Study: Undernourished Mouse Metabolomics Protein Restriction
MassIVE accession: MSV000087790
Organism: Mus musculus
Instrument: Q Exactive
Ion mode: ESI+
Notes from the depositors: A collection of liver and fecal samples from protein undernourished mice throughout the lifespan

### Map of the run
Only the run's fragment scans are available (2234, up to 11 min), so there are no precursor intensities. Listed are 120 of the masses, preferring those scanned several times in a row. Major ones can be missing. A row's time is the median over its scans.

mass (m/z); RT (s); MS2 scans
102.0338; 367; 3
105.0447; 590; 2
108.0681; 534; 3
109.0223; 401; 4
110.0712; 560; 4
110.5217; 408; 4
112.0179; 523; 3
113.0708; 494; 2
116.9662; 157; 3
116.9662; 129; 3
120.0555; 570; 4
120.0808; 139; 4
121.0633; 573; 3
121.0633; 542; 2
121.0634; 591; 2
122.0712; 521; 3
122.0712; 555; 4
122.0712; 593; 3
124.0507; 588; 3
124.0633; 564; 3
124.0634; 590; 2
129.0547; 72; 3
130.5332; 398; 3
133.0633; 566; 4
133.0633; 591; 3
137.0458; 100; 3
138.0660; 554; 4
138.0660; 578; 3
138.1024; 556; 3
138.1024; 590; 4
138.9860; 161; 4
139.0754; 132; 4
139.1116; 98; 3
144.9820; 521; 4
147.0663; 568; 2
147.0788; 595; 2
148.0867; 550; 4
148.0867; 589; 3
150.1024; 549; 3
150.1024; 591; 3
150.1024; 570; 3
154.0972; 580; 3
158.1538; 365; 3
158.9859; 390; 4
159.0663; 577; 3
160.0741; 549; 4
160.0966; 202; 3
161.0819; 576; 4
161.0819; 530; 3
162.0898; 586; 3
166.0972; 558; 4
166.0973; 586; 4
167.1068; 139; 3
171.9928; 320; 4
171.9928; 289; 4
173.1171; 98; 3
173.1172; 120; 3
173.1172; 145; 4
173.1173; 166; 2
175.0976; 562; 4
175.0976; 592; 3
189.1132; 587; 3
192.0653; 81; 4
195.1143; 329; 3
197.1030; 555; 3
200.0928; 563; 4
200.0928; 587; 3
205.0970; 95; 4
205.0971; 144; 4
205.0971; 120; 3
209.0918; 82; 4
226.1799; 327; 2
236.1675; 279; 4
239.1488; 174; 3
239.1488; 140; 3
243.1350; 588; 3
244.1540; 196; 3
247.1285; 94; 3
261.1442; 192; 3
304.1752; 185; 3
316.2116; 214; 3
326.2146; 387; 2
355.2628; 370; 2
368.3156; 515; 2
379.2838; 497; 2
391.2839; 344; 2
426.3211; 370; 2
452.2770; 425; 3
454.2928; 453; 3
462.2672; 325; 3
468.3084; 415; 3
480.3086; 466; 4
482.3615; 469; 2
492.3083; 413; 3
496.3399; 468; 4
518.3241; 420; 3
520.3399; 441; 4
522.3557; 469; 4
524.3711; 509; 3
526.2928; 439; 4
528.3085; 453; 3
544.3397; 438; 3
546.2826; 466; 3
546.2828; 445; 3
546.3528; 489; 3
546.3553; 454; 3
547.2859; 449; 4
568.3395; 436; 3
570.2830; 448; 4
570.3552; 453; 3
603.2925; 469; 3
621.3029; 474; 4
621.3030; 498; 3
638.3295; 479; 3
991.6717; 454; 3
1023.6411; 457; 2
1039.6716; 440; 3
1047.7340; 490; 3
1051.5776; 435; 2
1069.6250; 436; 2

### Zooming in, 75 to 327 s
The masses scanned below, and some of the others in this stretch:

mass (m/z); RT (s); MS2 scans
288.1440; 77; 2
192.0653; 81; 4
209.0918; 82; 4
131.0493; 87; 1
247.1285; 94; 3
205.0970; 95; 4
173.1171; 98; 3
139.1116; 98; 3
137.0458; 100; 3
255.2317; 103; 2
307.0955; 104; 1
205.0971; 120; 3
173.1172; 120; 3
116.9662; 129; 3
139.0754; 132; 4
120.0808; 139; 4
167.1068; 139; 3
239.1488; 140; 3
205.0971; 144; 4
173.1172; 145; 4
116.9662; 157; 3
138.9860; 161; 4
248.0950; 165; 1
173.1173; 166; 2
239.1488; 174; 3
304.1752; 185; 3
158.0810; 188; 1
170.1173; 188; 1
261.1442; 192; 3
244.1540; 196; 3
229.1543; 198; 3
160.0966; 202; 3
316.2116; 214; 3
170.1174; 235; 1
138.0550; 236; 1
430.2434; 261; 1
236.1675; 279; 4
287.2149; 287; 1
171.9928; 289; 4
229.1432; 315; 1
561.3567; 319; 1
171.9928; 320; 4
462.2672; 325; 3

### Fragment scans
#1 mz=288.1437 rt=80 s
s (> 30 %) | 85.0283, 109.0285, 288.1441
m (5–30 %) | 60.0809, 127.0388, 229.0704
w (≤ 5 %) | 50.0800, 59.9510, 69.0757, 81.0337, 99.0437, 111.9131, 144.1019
Composition C13H22NO6+; not identified further. Class: Fatty Acyls.
Peaks:
60.0809 C3H10N+
81.0337 C5H5O+
85.0283 C4H5O2+
109.0285 C6H5O2+
127.0388 C6H7O3+
144.1019 C7H14NO2+
229.0704 C10H13O6+ (C3H9N lost)
288.1441 precursor

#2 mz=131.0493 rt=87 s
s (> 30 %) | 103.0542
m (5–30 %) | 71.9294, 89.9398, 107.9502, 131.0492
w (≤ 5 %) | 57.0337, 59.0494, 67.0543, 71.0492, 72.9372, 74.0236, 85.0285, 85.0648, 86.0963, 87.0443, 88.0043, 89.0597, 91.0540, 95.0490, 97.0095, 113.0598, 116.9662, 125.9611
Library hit: Cinnamic acid; C9H8O2; [M+H-H2O]+; O=C(O)C=Cc1ccccc1. Class: Cinnamic acids and derivatives.
Peaks:
103.0542 C8H7+ (CO lost)
131.0492 precursor

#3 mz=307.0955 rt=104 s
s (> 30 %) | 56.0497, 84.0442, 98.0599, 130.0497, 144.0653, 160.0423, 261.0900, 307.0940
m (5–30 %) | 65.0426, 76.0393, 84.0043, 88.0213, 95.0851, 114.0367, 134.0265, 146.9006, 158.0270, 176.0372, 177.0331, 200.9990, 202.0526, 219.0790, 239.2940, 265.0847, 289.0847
C11H19N2O6S+; most likely C11H18N2O6S as [M+H]+. No structure assigned. Class: Carboxylic acids and derivatives.
Possible structures for C11H18N2O6S [M+H]+ (probability):
CC(=O)NC(CCSCC(NC(C)=O)C(=O)O)C(=O)O (in silico) 0.22
not listed 0.78
Peaks:
56.0497 C3H6N+
76.0393 C2H6NO2+
84.0442 C4H6NO+
88.0213 C3H6NS+
95.0851 C7H11+
98.0599 C5H8NO+
114.0367 C5H8NS+
130.0497 C5H8NO3+
134.0265 C4H8NO2S+
144.0653 C6H10NO3+
158.0270 C6H8NO2S+
160.0423 C6H10NO2S+
176.0372 C6H10NO3S+
177.0331 C5H9N2O3S+
202.0526 C8H12NO3S+
219.0790 C8H15N2O3S+ (C3H4O3 lost)
261.0900 C10H17N2O4S+ (CH2O2 lost)
265.0847 C9H17N2O5S+ (C2H2O lost)
289.0847 C11H17N2O5S+ (H2O lost)
307.0940 precursor

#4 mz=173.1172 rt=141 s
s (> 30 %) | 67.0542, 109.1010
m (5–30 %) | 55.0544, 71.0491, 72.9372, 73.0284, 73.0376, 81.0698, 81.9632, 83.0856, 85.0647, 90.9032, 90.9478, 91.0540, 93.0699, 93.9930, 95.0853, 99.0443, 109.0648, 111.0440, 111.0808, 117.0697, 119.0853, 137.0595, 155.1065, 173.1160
Composition C9H17O3+; not identified further.
Peaks:
55.0544 C4H7+
67.0542 C5H7+
71.0491 C4H7O+
73.0284 C3H5O2+
81.0698 C6H9+ (C3H8O3 lost)
83.0856 C6H11+ (C3H6O3 lost)
85.0647 C5H9O+ (C4H8O2 lost)
91.0540 C7H7+
93.0699 C7H9+
95.0853 C7H11+ (C2H6O3 lost)
99.0443 C5H7O2+ (C4H10O lost)
109.0648 C7H9O+
109.1010 C8H13+ (CH2O2 + H2O lost)
111.0440 C6H7O2+
111.0808 C7H11O+ (C2H6O2 lost)
119.0853 C9H11+ (3 H2O lost)
155.1065 C9H15O2+ (H2O lost)
173.1160 precursor

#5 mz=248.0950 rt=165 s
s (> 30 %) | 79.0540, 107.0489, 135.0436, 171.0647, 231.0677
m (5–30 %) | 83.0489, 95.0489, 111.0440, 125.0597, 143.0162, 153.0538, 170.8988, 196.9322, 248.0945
Composition C10H18NO4S+; not identified further.
Peaks:
79.0540 C6H7+
83.0489 C5H7O+
95.0489 C6H7O+
107.0489 C7H7O+
111.0440 C6H7O2+
125.0597 C7H9O2+
135.0436 C8H7O2+
143.0162 C6H7O2S+
153.0538 C8H9O3+
171.0647 C8H11O4+ (C2H7NS lost)
231.0677 C10H15O4S+ (NH3 lost)
248.0945 precursor

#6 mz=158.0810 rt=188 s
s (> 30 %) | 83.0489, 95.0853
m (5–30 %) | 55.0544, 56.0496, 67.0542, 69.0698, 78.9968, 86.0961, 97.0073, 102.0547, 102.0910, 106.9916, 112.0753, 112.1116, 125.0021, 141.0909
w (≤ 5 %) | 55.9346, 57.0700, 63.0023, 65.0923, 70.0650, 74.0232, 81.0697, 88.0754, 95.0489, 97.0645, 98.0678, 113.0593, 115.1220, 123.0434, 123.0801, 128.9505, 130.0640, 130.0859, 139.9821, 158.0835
Composition C7H12NO3+; not identified further.
Peaks:
55.0544 C4H7+
56.0496 C3H6N+
57.0700 C4H9+
67.0542 C5H7+ (C2H5NO3 lost)
69.0698 C5H9+ (C2H3NO3 lost)
70.0650 C4H8N+ (C3H4O3 lost)
83.0489 C5H7O+ (C2H5NO2 lost)
86.0961 C5H12N+ (C2O3 lost)
102.0547 C4H8NO2+ (C3H4O lost)
102.0910 C5H12NO+ (C2O2 lost)
112.0753 C6H10NO+ (CH2O2 lost)
113.0593 C6H9O2+ (CH3NO lost)

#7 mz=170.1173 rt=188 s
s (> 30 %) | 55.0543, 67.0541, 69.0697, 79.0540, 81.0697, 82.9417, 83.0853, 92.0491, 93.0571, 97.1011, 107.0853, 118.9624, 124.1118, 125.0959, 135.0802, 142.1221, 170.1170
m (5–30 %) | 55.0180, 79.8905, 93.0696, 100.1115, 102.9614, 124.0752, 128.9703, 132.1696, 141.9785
Composition C9H16NO2+; not identified further.
Peaks:
55.0180 C3H3O+
55.0543 C4H7+
67.0541 C5H7+
69.0697 C5H9+
79.0540 C6H7+ (C3H9NO2 lost)
81.0697 C6H9+ (C3H7NO2 lost)
83.0853 C6H11+ (C3H5NO2 lost)
92.0491 C6H6N+
93.0571 C6H7N+•
93.0696 C7H9+ (C2H7NO2 lost)
97.1011 C7H13+ (C2H3NO2 lost)
100.1115 C6H14N+ (C3H2O2 lost)
107.0853 C8H11+ (CH5NO2 lost)
124.0752 C7H10NO+ (C2H6O lost)
124.1118 C8H14N+ (CH2O2 lost)
125.0959 C8H13O+ (CH3NO lost)
135.0802 C9H11O+ (H2O + NH3 lost)
142.1221 C8H16NO+ (CO lost)
170.1170 precursor

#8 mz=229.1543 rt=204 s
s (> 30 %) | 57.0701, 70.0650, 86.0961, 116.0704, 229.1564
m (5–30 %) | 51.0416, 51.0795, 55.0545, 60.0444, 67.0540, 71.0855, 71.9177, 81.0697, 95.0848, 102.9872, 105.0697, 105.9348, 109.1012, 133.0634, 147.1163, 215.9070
C11H21N2O3+; most likely C11H20N2O3 as [M+H]+. No structure assigned. Class: Carboxylic acids and derivatives.
Possible structures for C11H20N2O3 [M+H]+ (probability):
Leucylproline, CC(C)CC(N)C(=O)N1CCCC1C(=O)O 0.21
H-Ile-Pro-OH, CCC(C)C(N)C(=O)N1CCCC1C(=O)O 0.04
not listed 0.75
Peaks:
55.0545 C4H7+
57.0701 C4H9+
60.0444 C2H6NO+
67.0540 C5H7+
70.0650 C4H8N+
71.0855 C5H11+
81.0697 C6H9+
86.0961 C5H12N+
95.0848 C7H11+
105.0697 C8H9+
109.1012 C8H13+
116.0704 C5H10NO2+
229.1564 precursor

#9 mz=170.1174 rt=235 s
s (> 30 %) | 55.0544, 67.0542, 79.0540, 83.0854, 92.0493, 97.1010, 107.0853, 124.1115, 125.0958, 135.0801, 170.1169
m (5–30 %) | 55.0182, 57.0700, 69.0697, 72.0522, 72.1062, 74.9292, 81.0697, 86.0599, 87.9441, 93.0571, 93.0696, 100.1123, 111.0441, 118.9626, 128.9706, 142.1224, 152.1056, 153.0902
Composition C9H16NO2+; not identified further.
Peaks:
55.0182 C3H3O+
55.0544 C4H7+
57.0700 C4H9+
67.0542 C5H7+
69.0697 C5H9+
79.0540 C6H7+ (C3H9NO2 lost)
81.0697 C6H9+ (C3H7NO2 lost)
83.0854 C6H11+ (C3H5NO2 lost)
86.0599 C4H8NO+ (C5H8O lost)
92.0493 C6H6N+
93.0571 C6H7N+•
93.0696 C7H9+ (C2H7NO2 lost)
97.1010 C7H13+ (C2H3NO2 lost)
100.1123 C6H14N+ (C3H2O2 lost)
107.0853 C8H11+ (CH5NO2 lost)
111.0441 C6H7O2+ (C3H9N lost)
124.1115 C8H14N+ (CH2O2 lost)
125.0958 C8H13O+ (CH3NO lost)
135.0801 C9H11O+ (H2O + NH3 lost)
142.1224 C8H16NO+ (CO lost)
153.0902 C9H13O2+ (NH3 lost)
170.1169 precursor

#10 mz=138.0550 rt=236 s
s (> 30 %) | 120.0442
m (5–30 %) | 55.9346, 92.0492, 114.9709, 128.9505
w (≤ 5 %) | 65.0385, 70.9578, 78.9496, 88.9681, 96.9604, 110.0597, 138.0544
Composition C7H8NO2+; not identified further. Class: Benzene and substituted derivatives.
Peaks:
92.0492 C6H6N+ (CH2O2 lost)
120.0442 C7H6NO+ (H2O lost)
138.0544 precursor

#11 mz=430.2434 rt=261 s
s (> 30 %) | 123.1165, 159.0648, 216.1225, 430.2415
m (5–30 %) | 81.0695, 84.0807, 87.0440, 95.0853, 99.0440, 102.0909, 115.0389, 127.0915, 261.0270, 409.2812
Composition C21H36NO8+; not identified further.
Peaks:
81.0695 C6H9+
84.0807 C5H10N+
87.0440 C4H7O2+
95.0853 C7H11+
99.0440 C5H7O2+
102.0909 C5H12NO+
115.0389 C5H7O3+
123.1165 C9H15+
159.0648 C7H11O4+
216.1225 C10H18NO4+
430.2415 precursor

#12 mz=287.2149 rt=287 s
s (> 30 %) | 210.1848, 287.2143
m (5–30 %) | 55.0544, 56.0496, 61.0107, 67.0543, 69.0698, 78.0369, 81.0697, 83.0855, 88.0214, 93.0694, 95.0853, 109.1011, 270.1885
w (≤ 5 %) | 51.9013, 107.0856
Composition C15H31N2OS+; not identified further.
Peaks:
55.0544 C4H7+
56.0496 C3H6N+
61.0107 C2H5S+
67.0543 C5H7+
69.0698 C5H9+
78.0369 C2H8NS+
81.0697 C6H9+
83.0855 C6H11+
88.0214 C3H6NS+
93.0694 C7H9+
95.0853 C7H11+
107.0856 C8H11+
109.1011 C8H13+
210.1848 C13H24NO+ (C2H7NS lost)
270.1885 C15H28NOS+ (NH3 lost)
287.2143 precursor

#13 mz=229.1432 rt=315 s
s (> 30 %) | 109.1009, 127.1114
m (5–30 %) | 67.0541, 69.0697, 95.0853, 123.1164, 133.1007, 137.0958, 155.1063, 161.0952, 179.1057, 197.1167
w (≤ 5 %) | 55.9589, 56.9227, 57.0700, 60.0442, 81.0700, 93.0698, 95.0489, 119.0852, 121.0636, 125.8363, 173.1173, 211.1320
C12H21O4+; most likely C12H20O4 as [M+H]+. No structure assigned. Class: Keto acids and derivatives.
Peaks:
67.0541 C5H7+
69.0697 C5H9+
95.0489 C6H7O+
95.0853 C7H11+
109.1009 C8H13+
119.0852 C9H11+
123.1164 C9H15+
127.1114 C8H15O+
133.1007 C10H13+
137.0958 C9H13O+ (C3H8O3 lost)
155.1063 C9H15O2+ (C3H6O2 lost)
161.0952 C11H13O+
173.1173 C9H17O3+ (C3H4O lost)
179.1057 C11H15O2+
197.1167 C11H17O3+ (CH4O lost)

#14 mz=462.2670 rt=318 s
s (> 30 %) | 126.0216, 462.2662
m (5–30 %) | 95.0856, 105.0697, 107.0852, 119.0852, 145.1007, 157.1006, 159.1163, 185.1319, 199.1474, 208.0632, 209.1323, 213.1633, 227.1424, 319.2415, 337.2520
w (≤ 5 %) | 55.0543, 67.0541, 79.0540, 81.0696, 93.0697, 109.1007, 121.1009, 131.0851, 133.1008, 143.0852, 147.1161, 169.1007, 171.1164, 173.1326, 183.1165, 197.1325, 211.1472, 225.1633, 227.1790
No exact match. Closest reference: (((7a,12b)-7,12-dihydroxy-24-oxocholan-24-yl)amino)ethanesulfonic acid, CC(CCC(=O)NCCS(=O)(=O)O)C1CCC2C3C(O)CC4CCCCC4(C)C3CC(O)C12C ([M+H-2H2O]+ 464.2829), shifted by -2.0157 (-H2). Ion formula C26H40NO4S+.
Peaks:
55.0543 C4H7+
67.0541 C5H7+
79.0540 C6H7+
81.0696 C6H9+
93.0697 C7H9+
95.0856 C7H11+
105.0697 C8H9+
107.0852 C8H11+
109.1007 C8H13+
119.0852 C9H11+
121.1009 C9H13+
126.0216 C2H8NO3S+
131.0851 C10H11+
133.1008 C10H13+
143.0852 C11H11+
145.1007 C11H13+
147.1161 C11H15+
157.1006 C12H13+
159.1163 C12H15+
169.1007 C13H13+
171.1164 C13H15+
173.1326 C13H17+
183.1165 C14H15+
185.1319 C14H17+
197.1325 C15H17+
199.1474 C15H19+
208.0632 C7H14NO4S+
209.1323 C16H17+
211.1472 C16H19+
213.1633 C16H21+
225.1633 C17H21+
227.1424 C16H19O+
227.1790 C17H23+
319.2415 C24H31+
337.2520 C24H33O+
462.2662 precursor

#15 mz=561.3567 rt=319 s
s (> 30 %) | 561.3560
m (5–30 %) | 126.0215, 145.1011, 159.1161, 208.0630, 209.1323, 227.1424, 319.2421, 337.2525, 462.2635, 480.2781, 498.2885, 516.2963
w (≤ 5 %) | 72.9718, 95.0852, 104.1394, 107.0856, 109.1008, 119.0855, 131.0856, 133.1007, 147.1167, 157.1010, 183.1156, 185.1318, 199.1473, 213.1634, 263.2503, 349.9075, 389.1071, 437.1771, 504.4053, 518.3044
Ion formula probably C28H53N2O7S+. Class: Steroids and steroid derivatives.
Peaks:
95.0852 C7H11+
107.0856 C8H11+
109.1008 C8H13+
119.0855 C9H11+
126.0215 C2H8NO3S+
131.0856 C10H11+
133.1007 C10H13+
145.1011 C11H13+
147.1167 C11H15+
157.1010 C12H13+
159.1161 C12H15+
183.1156 C14H15+
185.1318 C14H17+
199.1473 C15H19+
208.0630 C7H14NO4S+
213.1634 C16H21+
227.1424 C16H19O+
480.2781 C26H42NO5S+
498.2885 C26H44NO6S+
516.2963 C26H46NO7S+ (C2H7N lost)
561.3560 precursor

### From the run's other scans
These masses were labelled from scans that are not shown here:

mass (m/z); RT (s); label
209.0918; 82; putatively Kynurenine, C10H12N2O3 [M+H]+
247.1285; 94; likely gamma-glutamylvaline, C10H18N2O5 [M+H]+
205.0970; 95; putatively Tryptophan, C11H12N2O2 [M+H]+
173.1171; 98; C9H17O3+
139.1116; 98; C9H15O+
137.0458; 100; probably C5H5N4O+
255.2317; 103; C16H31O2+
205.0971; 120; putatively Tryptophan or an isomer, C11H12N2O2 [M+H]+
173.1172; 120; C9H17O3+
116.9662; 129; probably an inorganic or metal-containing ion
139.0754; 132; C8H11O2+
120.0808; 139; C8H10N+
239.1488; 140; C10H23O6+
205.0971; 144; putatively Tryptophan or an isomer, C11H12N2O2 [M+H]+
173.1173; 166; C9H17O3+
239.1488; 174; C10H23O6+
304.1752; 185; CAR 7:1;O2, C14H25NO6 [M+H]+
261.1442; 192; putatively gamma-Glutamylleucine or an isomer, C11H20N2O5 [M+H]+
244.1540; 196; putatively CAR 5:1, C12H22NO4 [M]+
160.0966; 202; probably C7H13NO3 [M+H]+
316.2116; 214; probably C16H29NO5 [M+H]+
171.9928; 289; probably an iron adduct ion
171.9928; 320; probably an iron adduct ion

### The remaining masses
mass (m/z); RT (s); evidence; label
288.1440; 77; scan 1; C13H22NO6+
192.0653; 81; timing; probably [M+H-NH3]+ of the molecule that gives 209.0918 (putatively Kynurenine)
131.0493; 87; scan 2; putatively Cinnamic acid, C9H8O2 [M+H-H2O]+
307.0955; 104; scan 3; probably C11H18N2O6S [M+H]+
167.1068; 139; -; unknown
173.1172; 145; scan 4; C9H17O3+
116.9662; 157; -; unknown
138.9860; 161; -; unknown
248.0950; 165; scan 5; C10H18NO4S+
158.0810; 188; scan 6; C7H12NO3+
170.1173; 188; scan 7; C9H16NO2+
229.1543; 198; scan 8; probably C11H20N2O3 [M+H]+
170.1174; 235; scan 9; C9H16NO2+
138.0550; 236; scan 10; C7H8NO2+
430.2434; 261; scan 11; C21H36NO8+
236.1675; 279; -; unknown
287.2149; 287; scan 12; C15H31N2OS+
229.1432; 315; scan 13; probably C12H20O4 [M+H]+
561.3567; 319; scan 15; tentatively C28H53N2O7S+
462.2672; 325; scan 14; C26H40NO4S+

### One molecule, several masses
- At 82 s, 2 masses probably come from one molecule, putatively Kynurenine (C10H12N2O3): 209.0918 [M+H]+ and 192.0653 [M+H-NH3]+.